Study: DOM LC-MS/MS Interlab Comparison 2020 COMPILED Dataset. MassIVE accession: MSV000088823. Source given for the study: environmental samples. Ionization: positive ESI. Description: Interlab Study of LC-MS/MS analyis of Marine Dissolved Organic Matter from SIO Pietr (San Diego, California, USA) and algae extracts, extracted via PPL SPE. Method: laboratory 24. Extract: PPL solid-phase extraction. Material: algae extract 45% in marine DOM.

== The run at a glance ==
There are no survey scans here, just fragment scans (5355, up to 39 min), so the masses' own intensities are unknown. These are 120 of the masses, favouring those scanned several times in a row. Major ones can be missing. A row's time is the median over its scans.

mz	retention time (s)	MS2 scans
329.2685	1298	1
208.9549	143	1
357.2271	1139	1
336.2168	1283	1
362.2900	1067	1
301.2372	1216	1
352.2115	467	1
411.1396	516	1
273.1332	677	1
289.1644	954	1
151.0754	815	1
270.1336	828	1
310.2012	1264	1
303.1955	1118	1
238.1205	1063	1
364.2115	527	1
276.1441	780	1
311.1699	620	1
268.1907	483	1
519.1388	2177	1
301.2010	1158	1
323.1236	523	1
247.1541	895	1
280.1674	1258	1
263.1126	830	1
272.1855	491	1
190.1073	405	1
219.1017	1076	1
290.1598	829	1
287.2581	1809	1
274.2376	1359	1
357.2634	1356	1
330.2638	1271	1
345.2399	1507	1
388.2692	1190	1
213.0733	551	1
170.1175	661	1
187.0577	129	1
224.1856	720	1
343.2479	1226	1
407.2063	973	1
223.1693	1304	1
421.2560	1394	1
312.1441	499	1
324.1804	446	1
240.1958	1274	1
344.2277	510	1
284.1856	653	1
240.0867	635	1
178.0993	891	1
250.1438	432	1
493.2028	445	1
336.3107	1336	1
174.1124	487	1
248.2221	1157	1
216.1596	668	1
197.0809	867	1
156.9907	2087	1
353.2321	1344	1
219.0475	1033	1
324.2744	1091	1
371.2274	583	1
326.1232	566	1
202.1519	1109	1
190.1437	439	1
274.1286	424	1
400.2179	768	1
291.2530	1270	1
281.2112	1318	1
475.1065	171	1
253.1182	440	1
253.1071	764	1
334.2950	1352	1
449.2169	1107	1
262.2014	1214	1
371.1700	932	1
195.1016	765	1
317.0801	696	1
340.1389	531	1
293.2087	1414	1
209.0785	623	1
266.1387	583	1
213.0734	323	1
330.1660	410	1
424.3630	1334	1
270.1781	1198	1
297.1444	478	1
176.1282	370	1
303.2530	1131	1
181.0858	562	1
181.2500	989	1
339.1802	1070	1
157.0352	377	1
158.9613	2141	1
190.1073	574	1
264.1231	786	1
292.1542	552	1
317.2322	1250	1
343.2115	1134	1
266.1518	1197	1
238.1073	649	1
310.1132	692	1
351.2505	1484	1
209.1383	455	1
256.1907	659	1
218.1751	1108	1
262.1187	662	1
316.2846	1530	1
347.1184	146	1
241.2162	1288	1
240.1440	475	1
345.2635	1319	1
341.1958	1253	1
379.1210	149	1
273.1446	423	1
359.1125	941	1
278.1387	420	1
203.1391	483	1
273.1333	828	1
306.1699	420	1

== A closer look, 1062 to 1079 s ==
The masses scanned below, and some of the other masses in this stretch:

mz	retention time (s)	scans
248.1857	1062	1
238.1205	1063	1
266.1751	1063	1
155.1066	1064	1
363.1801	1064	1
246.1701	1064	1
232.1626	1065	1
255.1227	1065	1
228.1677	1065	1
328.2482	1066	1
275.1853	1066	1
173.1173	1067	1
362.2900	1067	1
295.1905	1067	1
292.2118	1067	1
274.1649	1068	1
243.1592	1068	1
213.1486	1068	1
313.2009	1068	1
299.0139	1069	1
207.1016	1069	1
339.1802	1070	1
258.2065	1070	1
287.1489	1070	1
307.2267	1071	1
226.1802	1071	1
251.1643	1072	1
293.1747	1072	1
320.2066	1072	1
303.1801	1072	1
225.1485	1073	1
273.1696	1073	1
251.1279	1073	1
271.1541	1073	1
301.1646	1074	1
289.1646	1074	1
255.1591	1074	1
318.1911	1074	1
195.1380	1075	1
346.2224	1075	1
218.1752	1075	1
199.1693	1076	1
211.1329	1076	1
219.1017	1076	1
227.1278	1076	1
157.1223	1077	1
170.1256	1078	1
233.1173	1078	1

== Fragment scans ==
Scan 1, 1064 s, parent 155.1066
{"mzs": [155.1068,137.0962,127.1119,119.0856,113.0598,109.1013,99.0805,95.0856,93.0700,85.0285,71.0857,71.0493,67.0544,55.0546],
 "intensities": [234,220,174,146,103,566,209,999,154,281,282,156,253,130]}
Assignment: The ion is C9H15O2+.
Fragment ions:
155.1068: C9H15O2+ precursor
137.0962: C9H13O+
127.1119: C8H15O+
119.0856: C9H11+
113.0598: C6H9O2+
109.1013: C8H13+
99.0805: C6H11O+
95.0856: C7H11+
93.0700: C7H9+
85.0285: C4H5O2+
71.0857: C5H11+
71.0493: C4H7O+
67.0544: C5H7+
55.0546: C4H7+

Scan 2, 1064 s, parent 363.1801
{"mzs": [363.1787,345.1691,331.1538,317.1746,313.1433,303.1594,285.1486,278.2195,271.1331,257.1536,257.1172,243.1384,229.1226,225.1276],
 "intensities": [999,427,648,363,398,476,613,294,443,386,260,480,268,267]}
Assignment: Likely formula C20H26O6 ([M+H]+, ion C20H27O6+).
Fragment ions:
363.1787: C20H27O6+ precursor
345.1691: C20H25O5+
331.1538: C19H23O5+
317.1746: C19H25O4+
313.1433: C19H21O4+
303.1594: C18H23O4+
285.1486: C18H21O3+
271.1331: C17H19O3+
257.1536: C17H21O2+
257.1172: C16H17O3+
243.1384: C16H19O2+
229.1226: C15H17O2+
225.1276: C16H17O+

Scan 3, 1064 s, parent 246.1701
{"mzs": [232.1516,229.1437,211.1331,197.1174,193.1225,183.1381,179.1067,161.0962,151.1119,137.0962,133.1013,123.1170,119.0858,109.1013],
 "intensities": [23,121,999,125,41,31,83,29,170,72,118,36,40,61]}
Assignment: Likely formula C12H20O4 ([M+NH4]+, ion C12H24NO4+).
Fragment ions:
229.1437: C12H21O4+
211.1331: C12H19O3+
197.1174: C11H17O3+
193.1225: C12H17O2+
179.1067: C11H15O2+
151.1119: C10H15O+
137.0962: C9H13O+
133.1013: C10H13+
109.1013: C8H13+

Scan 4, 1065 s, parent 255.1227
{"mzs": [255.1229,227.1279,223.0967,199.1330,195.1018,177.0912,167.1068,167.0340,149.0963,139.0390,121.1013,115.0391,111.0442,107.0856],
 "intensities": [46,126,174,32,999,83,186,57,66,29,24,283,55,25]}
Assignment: Likely formula C13H18O5 ([M+H]+, ion C13H19O5+).
Fragment ions:
255.1229: C13H19O5+ precursor
227.1279: C12H19O4+
223.0967: C12H15O4+
195.1018: C11H15O3+
177.0912: C11H13O2+
167.1068: C10H15O2+
167.0340: C8H7O4+
149.0963: C10H13O+
115.0391: C5H7O3+
111.0442: C6H7O2+

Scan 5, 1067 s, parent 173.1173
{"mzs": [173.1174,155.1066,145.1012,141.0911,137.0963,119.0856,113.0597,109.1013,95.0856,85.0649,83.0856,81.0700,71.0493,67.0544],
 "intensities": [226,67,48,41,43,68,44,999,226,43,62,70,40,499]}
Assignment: The ion is C9H17O3+.
Fragment ions:
173.1174: C9H17O3+ precursor
155.1066: C9H15O2+
141.0911: C8H13O2+
137.0963: C9H13O+
119.0856: C9H11+
113.0597: C6H9O2+
109.1013: C8H13+
95.0856: C7H11+
85.0649: C5H9O+
83.0856: C6H11+
81.0700: C6H9+
71.0493: C4H7O+
67.0544: C5H7+

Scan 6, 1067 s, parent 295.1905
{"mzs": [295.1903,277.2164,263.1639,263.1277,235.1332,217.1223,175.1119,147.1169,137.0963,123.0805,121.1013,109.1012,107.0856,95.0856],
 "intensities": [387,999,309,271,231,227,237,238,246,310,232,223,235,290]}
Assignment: The ion is C17H27O4+.
Fragment ions:
295.1903: C17H27O4+ precursor
263.1639: C16H23O3+
235.1332: C14H19O3+
217.1223: C14H17O2+
175.1119: C12H15O+
147.1169: C11H15+
137.0963: C9H13O+
123.0805: C8H11O+
121.1013: C9H13+
109.1012: C8H13+
107.0856: C8H11+
95.0856: C7H11+

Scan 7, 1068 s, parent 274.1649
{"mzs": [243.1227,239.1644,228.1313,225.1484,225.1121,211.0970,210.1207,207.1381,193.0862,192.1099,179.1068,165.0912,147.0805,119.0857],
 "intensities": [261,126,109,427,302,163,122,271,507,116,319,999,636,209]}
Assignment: The ion is C13H24NO5+.
Fragment ions:
243.1227: C12H19O5+
225.1121: C12H17O4+
211.0970: C11H15O4+
193.0862: C11H13O3+
179.1068: C11H15O2+
165.0912: C10H13O2+
147.0805: C10H11O+
119.0857: C9H11+

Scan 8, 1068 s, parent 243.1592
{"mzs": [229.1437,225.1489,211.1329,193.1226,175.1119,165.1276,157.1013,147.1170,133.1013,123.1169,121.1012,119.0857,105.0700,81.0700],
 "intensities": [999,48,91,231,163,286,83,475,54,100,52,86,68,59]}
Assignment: The ion is C13H23O4+.
Fragment ions:
229.1437: C12H21O4+
225.1489: C13H21O3+
211.1329: C12H19O3+
193.1226: C12H17O2+
175.1119: C12H15O+
165.1276: C11H17O+
157.1013: C12H13+
147.1170: C11H15+
133.1013: C10H13+
123.1169: C9H15+
121.1012: C9H13+
119.0857: C9H11+
105.0700: C8H9+
81.0700: C6H9+

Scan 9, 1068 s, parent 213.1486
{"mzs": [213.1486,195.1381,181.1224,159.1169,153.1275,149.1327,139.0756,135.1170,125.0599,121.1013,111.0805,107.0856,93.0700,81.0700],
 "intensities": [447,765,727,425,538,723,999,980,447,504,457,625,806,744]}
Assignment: The ion is C12H21O3+.
Fragment ions:
213.1486: C12H21O3+ precursor
195.1381: C12H19O2+
181.1224: C11H17O2+
159.1169: C12H15+
153.1275: C10H17O+
149.1327: C11H17+
139.0756: C8H11O2+
135.1170: C10H15+
125.0599: C7H9O2+
121.1013: C9H13+
111.0805: C7H11O+
107.0856: C8H11+
93.0700: C7H9+
81.0700: C6H9+

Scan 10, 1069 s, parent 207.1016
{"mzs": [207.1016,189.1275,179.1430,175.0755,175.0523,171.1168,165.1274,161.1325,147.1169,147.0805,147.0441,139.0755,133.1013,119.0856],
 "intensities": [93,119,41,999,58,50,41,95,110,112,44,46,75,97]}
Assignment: The ion is C12H15O3+.
Fragment ions:
207.1016: C12H15O3+ precursor
175.0755: C11H11O2+
147.0805: C10H11O+
147.0441: C9H7O2+
139.0755: C8H11O2+
133.1013: C10H13+
119.0856: C9H11+

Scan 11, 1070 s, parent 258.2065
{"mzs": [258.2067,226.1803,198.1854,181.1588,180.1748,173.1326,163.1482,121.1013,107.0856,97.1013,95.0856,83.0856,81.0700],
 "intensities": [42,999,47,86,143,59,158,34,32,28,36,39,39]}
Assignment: The ion is C14H28NO3+.
Fragment ions:
258.2067: C14H28NO3+ precursor
226.1803: C13H24NO2+
198.1854: C12H24NO+
181.1588: C12H21O+
180.1748: C12H22N+
173.1326: C13H17+
163.1482: C12H19+

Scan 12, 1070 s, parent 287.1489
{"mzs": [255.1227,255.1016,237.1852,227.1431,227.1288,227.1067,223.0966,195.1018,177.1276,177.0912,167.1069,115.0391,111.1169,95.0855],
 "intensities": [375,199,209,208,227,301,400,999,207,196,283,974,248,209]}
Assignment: Likely formula C14H22O6 ([M+H]+, ion C14H23O6+).
Fragment ions:
255.1227: C13H19O5+
227.1288: C12H19O4+
223.0966: C12H15O4+
195.1018: C11H15O3+
177.1276: C12H17O+
177.0912: C11H13O2+
167.1069: C10H15O2+
115.0391: C5H7O3+
111.1169: C8H15+
95.0855: C7H11+

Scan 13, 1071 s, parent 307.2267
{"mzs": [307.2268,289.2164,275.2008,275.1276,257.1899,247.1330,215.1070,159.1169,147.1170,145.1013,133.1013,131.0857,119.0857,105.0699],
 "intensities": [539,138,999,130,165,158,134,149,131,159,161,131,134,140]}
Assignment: The ion is C19H31O3+.
Fragment ions:
307.2268: C19H31O3+ precursor
289.2164: C19H29O2+
275.2008: C18H27O2+
257.1899: C18H25O+
159.1169: C12H15+
147.1170: C11H15+
145.1013: C11H13+
133.1013: C10H13+
131.0857: C10H11+
119.0857: C9H11+
105.0699: C8H9+

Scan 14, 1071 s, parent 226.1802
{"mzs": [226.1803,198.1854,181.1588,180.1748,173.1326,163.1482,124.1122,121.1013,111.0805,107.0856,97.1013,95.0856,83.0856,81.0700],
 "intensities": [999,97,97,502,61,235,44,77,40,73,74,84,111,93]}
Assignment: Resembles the [M+H-H2O]+ spectrum of Brassylic acid (O=C(O)CCCCCCCCCCCC(=O)O, m/z 227.1642); the precursor differs by +HN -O. Ion formula C13H24NO2+. The scaffold is a hypothesis.
Fragment ions:
226.1803: C13H24NO2+ precursor
181.1588: C12H21O+
180.1748: C12H22N+
173.1326: C13H17+
163.1482: C12H19+
124.1122: C8H14N+
121.1013: C9H13+
111.0805: C7H11O+
107.0856: C8H11+
97.1013: C7H13+
95.0856: C7H11+
83.0856: C6H11+
81.0700: C6H9+

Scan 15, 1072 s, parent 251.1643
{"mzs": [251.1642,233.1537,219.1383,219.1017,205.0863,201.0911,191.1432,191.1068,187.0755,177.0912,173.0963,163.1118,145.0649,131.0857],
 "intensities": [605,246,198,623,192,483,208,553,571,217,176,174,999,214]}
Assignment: Likely formula C15H22O3 ([M+H]+, ion C15H23O3+).
Fragment ions:
251.1642: C15H23O3+ precursor
233.1537: C15H21O2+
219.1383: C14H19O2+
191.1432: C13H19O+
191.1068: C12H15O2+
177.0912: C11H13O2+
173.0963: C12H13O+
163.1118: C11H15O+
131.0857: C10H11+

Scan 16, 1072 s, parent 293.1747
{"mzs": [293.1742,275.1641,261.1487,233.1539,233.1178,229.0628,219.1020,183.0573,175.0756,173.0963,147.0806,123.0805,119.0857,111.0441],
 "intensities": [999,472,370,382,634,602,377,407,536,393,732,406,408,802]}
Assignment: The ion is C17H25O4+.
Fragment ions:
293.1742: C17H25O4+ precursor
275.1641: C17H23O3+
261.1487: C16H21O3+
233.1539: C15H21O2+
233.1178: C14H17O3+
219.1020: C13H15O3+
175.0756: C11H11O2+
173.0963: C12H13O+
147.0806: C10H11O+
123.0805: C8H11O+
119.0857: C9H11+
111.0441: C6H7O2+

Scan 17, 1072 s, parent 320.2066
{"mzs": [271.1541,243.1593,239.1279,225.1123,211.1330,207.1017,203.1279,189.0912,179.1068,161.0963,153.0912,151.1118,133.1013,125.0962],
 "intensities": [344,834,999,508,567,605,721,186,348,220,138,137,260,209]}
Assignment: The ion is C15H30NO6+.
Fragment ions:
271.1541: C14H23O5+
243.1593: C13H23O4+
239.1279: C13H19O4+
225.1123: C12H17O4+
211.1330: C12H19O3+
207.1017: C12H15O3+
203.1279: C10H19O4+
189.0912: C12H13O2+
161.0963: C11H13O+
153.0912: C9H13O2+
151.1118: C10H15O+
133.1013: C10H13+
125.0962: C8H13O+

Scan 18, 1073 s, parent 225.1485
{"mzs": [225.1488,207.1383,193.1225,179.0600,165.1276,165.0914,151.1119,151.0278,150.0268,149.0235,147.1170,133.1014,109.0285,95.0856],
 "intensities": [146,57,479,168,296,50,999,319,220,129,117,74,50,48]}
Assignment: Likely formula C13H20O3 ([M+H]+, ion C13H21O3+).
Fragment ions:
225.1488: C13H21O3+ precursor
207.1383: C13H19O2+
193.1225: C12H17O2+
165.1276: C11H17O+
165.0914: C10H13O2+
151.1119: C10H15O+
147.1170: C11H15+
133.1014: C10H13+
109.0285: C6H5O2+
95.0856: C7H11+

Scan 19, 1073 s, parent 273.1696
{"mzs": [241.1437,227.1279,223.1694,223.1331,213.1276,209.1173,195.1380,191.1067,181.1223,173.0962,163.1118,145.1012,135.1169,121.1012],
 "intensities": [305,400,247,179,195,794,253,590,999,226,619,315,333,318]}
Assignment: Likely formula C14H24O5 ([M+H]+, ion C14H25O5+).
Fragment ions:
241.1437: C13H21O4+
227.1279: C12H19O4+
223.1331: C13H19O3+
209.1173: C12H17O3+
195.1380: C12H19O2+
191.1067: C12H15O2+
181.1223: C11H17O2+
173.0962: C12H13O+
163.1118: C11H15O+
145.1012: C11H13+
135.1169: C10H15+
121.1012: C9H13+

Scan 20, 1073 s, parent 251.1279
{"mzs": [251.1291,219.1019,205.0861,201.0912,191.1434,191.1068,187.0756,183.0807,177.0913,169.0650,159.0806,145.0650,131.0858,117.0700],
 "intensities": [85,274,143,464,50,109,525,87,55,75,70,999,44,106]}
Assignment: Likely formula C14H18O4 ([M+H]+, ion C14H19O4+).
Fragment ions:
251.1291: C14H19O4+ precursor
219.1019: C13H15O3+
205.0861: C12H13O3+
201.0912: C13H13O2+
191.1068: C12H15O2+
187.0756: C12H11O2+
183.0807: C13H11O+
177.0913: C11H13O2+
169.0650: C12H9O+
159.0806: C11H11O+
145.0650: C10H9O+
131.0858: C10H11+
117.0700: C9H9+

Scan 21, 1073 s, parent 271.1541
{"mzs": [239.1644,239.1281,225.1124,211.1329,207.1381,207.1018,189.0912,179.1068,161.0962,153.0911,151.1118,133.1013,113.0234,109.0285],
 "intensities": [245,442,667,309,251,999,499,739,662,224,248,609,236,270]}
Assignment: The ion is C14H23O5+.
Fragment ions:
239.1281: C13H19O4+
225.1124: C12H17O4+
211.1329: C12H19O3+
207.1381: C13H19O2+
207.1018: C12H15O3+
189.0912: C12H13O2+
179.1068: C11H15O2+
161.0962: C11H13O+
153.0911: C9H13O2+
151.1118: C10H15O+
133.1013: C10H13+
113.0234: C5H5O3+
109.0285: C6H5O2+

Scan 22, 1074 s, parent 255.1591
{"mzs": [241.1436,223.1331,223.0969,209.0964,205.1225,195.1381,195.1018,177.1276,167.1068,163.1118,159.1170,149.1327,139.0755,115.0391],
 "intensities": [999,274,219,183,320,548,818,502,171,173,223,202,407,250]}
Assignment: The ion is C14H23O4+.
Fragment ions:
241.1436: C13H21O4+
223.1331: C13H19O3+
205.1225: C13H17O2+
195.1381: C12H19O2+
195.1018: C11H15O3+
177.1276: C12H17O+
167.1068: C10H15O2+
163.1118: C11H15O+
159.1170: C12H15+
149.1327: C11H17+
139.0755: C8H11O2+
115.0391: C5H7O3+

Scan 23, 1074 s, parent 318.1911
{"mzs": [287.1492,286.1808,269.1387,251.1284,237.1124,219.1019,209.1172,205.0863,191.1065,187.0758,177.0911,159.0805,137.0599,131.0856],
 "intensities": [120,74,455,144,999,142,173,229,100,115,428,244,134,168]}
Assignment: Likely formula C15H24O6 ([M+NH4]+, ion C15H28NO6+). Likely class: Fatty Acyls.
Fragment ions:
287.1492: C14H23O6+
269.1387: C14H21O5+
251.1284: C14H19O4+
237.1124: C13H17O4+
219.1019: C13H15O3+
209.1172: C12H17O3+
205.0863: C12H13O3+
191.1065: C12H15O2+
187.0758: C12H11O2+
159.0805: C11H11O+
137.0599: C8H9O2+
131.0856: C10H11+

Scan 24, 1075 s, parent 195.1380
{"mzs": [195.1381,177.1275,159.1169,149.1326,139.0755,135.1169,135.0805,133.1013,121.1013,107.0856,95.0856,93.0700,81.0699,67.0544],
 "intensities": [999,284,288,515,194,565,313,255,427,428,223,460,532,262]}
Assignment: The ion is C12H19O2+.
Fragment ions:
195.1381: C12H19O2+ precursor
177.1275: C12H17O+
159.1169: C12H15+
149.1326: C11H17+
139.0755: C8H11O2+
135.1169: C10H15+
135.0805: C9H11O+
133.1013: C10H13+
121.1013: C9H13+
107.0856: C8H11+
95.0856: C7H11+
93.0700: C7H9+
81.0699: C6H9+
67.0544: C5H7+

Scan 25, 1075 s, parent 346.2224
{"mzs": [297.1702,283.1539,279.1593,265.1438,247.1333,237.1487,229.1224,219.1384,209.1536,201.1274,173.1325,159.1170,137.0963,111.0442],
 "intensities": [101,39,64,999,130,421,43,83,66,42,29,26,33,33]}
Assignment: Likely formula C17H28O6 ([M+NH4]+, ion C17H32NO6+).
Fragment ions:
297.1702: C16H25O5+
279.1593: C16H23O4+
265.1438: C15H21O4+
247.1333: C15H19O3+
237.1487: C14H21O3+
229.1224: C15H17O2+
219.1384: C14H19O2+
209.1536: C13H21O2+
201.1274: C14H17O+

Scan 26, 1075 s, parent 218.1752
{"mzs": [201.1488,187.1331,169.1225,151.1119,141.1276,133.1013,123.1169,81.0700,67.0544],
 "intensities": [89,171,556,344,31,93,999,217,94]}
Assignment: The ion is C11H24NO3+.
Fragment ions:
201.1488: C11H21O3+
187.1331: C10H19O3+
169.1225: C10H17O2+
151.1119: C10H15O+
133.1013: C10H13+
123.1169: C9H15+
81.0700: C6H9+
67.0544: C5H7+

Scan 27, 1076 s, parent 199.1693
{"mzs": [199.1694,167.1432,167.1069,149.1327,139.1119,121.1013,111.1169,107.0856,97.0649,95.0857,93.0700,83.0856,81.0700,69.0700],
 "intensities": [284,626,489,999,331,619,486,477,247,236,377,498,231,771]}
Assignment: The ion is C12H23O2+.
Fragment ions:
199.1694: C12H23O2+ precursor
167.1432: C11H19O+
149.1327: C11H17+
139.1119: C9H15O+
121.1013: C9H13+
111.1169: C8H15+
107.0856: C8H11+
97.0649: C6H9O+
95.0857: C7H11+
93.0700: C7H9+
83.0856: C6H11+
81.0700: C6H9+
69.0700: C5H9+

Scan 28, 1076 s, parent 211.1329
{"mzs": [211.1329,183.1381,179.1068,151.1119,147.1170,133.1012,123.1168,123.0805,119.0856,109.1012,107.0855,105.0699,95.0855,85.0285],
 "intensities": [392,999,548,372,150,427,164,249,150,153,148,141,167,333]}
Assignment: The ion is C12H19O3+.
Fragment ions:
211.1329: C12H19O3+ precursor
183.1381: C11H19O2+
179.1068: C11H15O2+
151.1119: C10H15O+
147.1170: C11H15+
133.1012: C10H13+
123.1168: C9H15+
123.0805: C8H11O+
119.0856: C9H11+
109.1012: C8H13+
107.0855: C8H11+
105.0699: C8H9+
95.0855: C7H11+
85.0285: C4H5O2+

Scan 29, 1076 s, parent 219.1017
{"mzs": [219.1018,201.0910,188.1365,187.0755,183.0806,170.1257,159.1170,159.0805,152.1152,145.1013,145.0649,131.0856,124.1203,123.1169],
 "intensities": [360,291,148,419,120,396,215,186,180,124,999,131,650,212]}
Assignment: The ion is C13H15O3+.
Fragment ions:
219.1018: C13H15O3+ precursor
201.0910: C13H13O2+
187.0755: C12H11O2+
183.0806: C13H11O+
159.0805: C11H11O+
145.1013: C11H13+
145.0649: C10H9O+
131.0856: C10H11+

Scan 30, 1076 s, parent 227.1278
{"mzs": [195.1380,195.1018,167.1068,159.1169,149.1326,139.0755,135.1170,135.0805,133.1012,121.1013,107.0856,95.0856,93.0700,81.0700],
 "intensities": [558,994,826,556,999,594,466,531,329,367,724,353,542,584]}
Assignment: The ion is C12H19O4+.
Fragment ions:
195.1018: C11H15O3+
167.1068: C10H15O2+
149.1326: C11H17+
139.0755: C8H11O2+
135.1170: C10H15+
135.0805: C9H11O+
133.1012: C10H13+
121.1013: C9H13+
107.0856: C8H11+
95.0856: C7H11+
93.0700: C7H9+
81.0700: C6H9+

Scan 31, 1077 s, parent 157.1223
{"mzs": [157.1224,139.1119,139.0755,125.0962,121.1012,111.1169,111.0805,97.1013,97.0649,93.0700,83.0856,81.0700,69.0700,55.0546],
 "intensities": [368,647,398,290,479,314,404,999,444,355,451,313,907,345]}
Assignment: The ion is C9H17O2+. Likely class: Lactones.
Fragment ions:
157.1224: C9H17O2+ precursor
139.1119: C9H15O+
125.0962: C8H13O+
121.1012: C9H13+
111.1169: C8H15+
111.0805: C7H11O+
97.1013: C7H13+
97.0649: C6H9O+
93.0700: C7H9+
83.0856: C6H11+
81.0700: C6H9+
69.0700: C5H9+
55.0546: C4H7+

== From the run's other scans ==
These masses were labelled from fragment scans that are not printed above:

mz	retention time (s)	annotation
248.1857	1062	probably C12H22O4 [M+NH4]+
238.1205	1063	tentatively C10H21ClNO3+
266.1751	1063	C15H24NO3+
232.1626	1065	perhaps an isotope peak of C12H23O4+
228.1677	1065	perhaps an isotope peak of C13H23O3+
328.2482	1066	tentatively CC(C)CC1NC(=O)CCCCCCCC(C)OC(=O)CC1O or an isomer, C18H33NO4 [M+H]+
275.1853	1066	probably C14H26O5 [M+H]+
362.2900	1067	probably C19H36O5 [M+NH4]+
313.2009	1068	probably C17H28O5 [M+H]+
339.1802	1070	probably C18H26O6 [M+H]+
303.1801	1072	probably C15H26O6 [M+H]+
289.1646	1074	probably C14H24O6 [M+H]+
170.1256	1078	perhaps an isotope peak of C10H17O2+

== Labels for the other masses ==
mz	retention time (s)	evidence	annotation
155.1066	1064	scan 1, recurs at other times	C9H15O2+ (perhaps background, or a peak's tail)
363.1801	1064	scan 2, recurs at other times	probably C20H26O6 [M+H]+ (perhaps background, or a peak's tail)
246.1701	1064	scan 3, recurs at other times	probably C12H20O4 [M+NH4]+ (perhaps background, or a peak's tail)
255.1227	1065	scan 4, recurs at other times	probably C13H18O5 [M+H]+ (perhaps background, or a peak's tail)
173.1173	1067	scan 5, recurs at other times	C9H17O3+ (perhaps background, or a peak's tail)
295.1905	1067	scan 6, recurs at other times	C17H27O4+ (perhaps background, or a peak's tail)
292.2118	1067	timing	probably [M+NH4]+ of the molecule that gives 275.1853 (C14H26O5)
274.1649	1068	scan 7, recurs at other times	C13H24NO5+ (perhaps background, or a peak's tail)
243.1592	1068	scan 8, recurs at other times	C13H23O4+ (perhaps background, or a peak's tail)
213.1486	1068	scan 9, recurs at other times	C12H21O3+ (perhaps background, or a peak's tail)
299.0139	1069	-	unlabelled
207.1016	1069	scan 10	C12H15O3+
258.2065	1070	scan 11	C14H28NO3+
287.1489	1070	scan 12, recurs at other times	probably C14H22O6 [M+H]+ (perhaps background, or a peak's tail)
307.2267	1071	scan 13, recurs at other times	C19H31O3+ (perhaps background, or a peak's tail)
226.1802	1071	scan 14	C13H24NO2+
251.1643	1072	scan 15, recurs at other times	probably C15H22O3 [M+H]+ (perhaps background, or a peak's tail)
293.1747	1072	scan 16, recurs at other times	C17H25O4+ (perhaps background, or a peak's tail)
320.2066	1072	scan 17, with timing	probably [M+NH4]+ of the molecule that gives 303.1801 (C15H26O6)
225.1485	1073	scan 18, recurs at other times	probably C13H20O3 [M+H]+ (perhaps background, or a peak's tail)
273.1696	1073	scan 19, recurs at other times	probably C14H24O5 [M+H]+ (perhaps background, or a peak's tail)
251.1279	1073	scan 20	probably C14H18O4 [M+H]+
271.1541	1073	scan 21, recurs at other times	C14H23O5+ (perhaps background, or a peak's tail)
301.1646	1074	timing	probably [M+H]+ of the molecule that gives 318.1911 (C15H24O6)
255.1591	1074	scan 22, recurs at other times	C14H23O4+ (perhaps background, or a peak's tail)
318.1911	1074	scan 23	probably C15H24O6 [M+NH4]+
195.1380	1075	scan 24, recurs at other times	C12H19O2+ (perhaps background, or a peak's tail)
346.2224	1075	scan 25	probably C17H28O6 [M+NH4]+
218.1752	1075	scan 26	C11H24NO3+
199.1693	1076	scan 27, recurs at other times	C12H23O2+ (perhaps background, or a peak's tail)
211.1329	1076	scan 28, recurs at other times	C12H19O3+ (perhaps background, or a peak's tail)
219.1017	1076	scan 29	C13H15O3+
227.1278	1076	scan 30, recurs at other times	C12H19O4+ (perhaps background, or a peak's tail)
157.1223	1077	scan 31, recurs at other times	C9H17O2+ (perhaps background, or a peak's tail)
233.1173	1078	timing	probably [M+H-H2O]+ of the molecule that gives 251.1279 (C14H18O4)

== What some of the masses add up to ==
- At 1066 s, 2 masses probably come from one molecule, C14H26O5: 275.1853 [M+H]+ and 292.2118 [M+NH4]+.
- At 1072 s, 2 masses probably come from one molecule, C15H26O6: 303.1801 [M+H]+ and 320.2066 [M+NH4]+.
- At 1073 s, 2 masses probably come from one molecule, C14H18O4: 251.1279 [M+H]+ and 233.1173 [M+H-H2O]+.
- At 1074 s, 2 masses probably come from one molecule, C15H24O6: 318.1911 [M+NH4]+ and 301.1646 [M+H]+.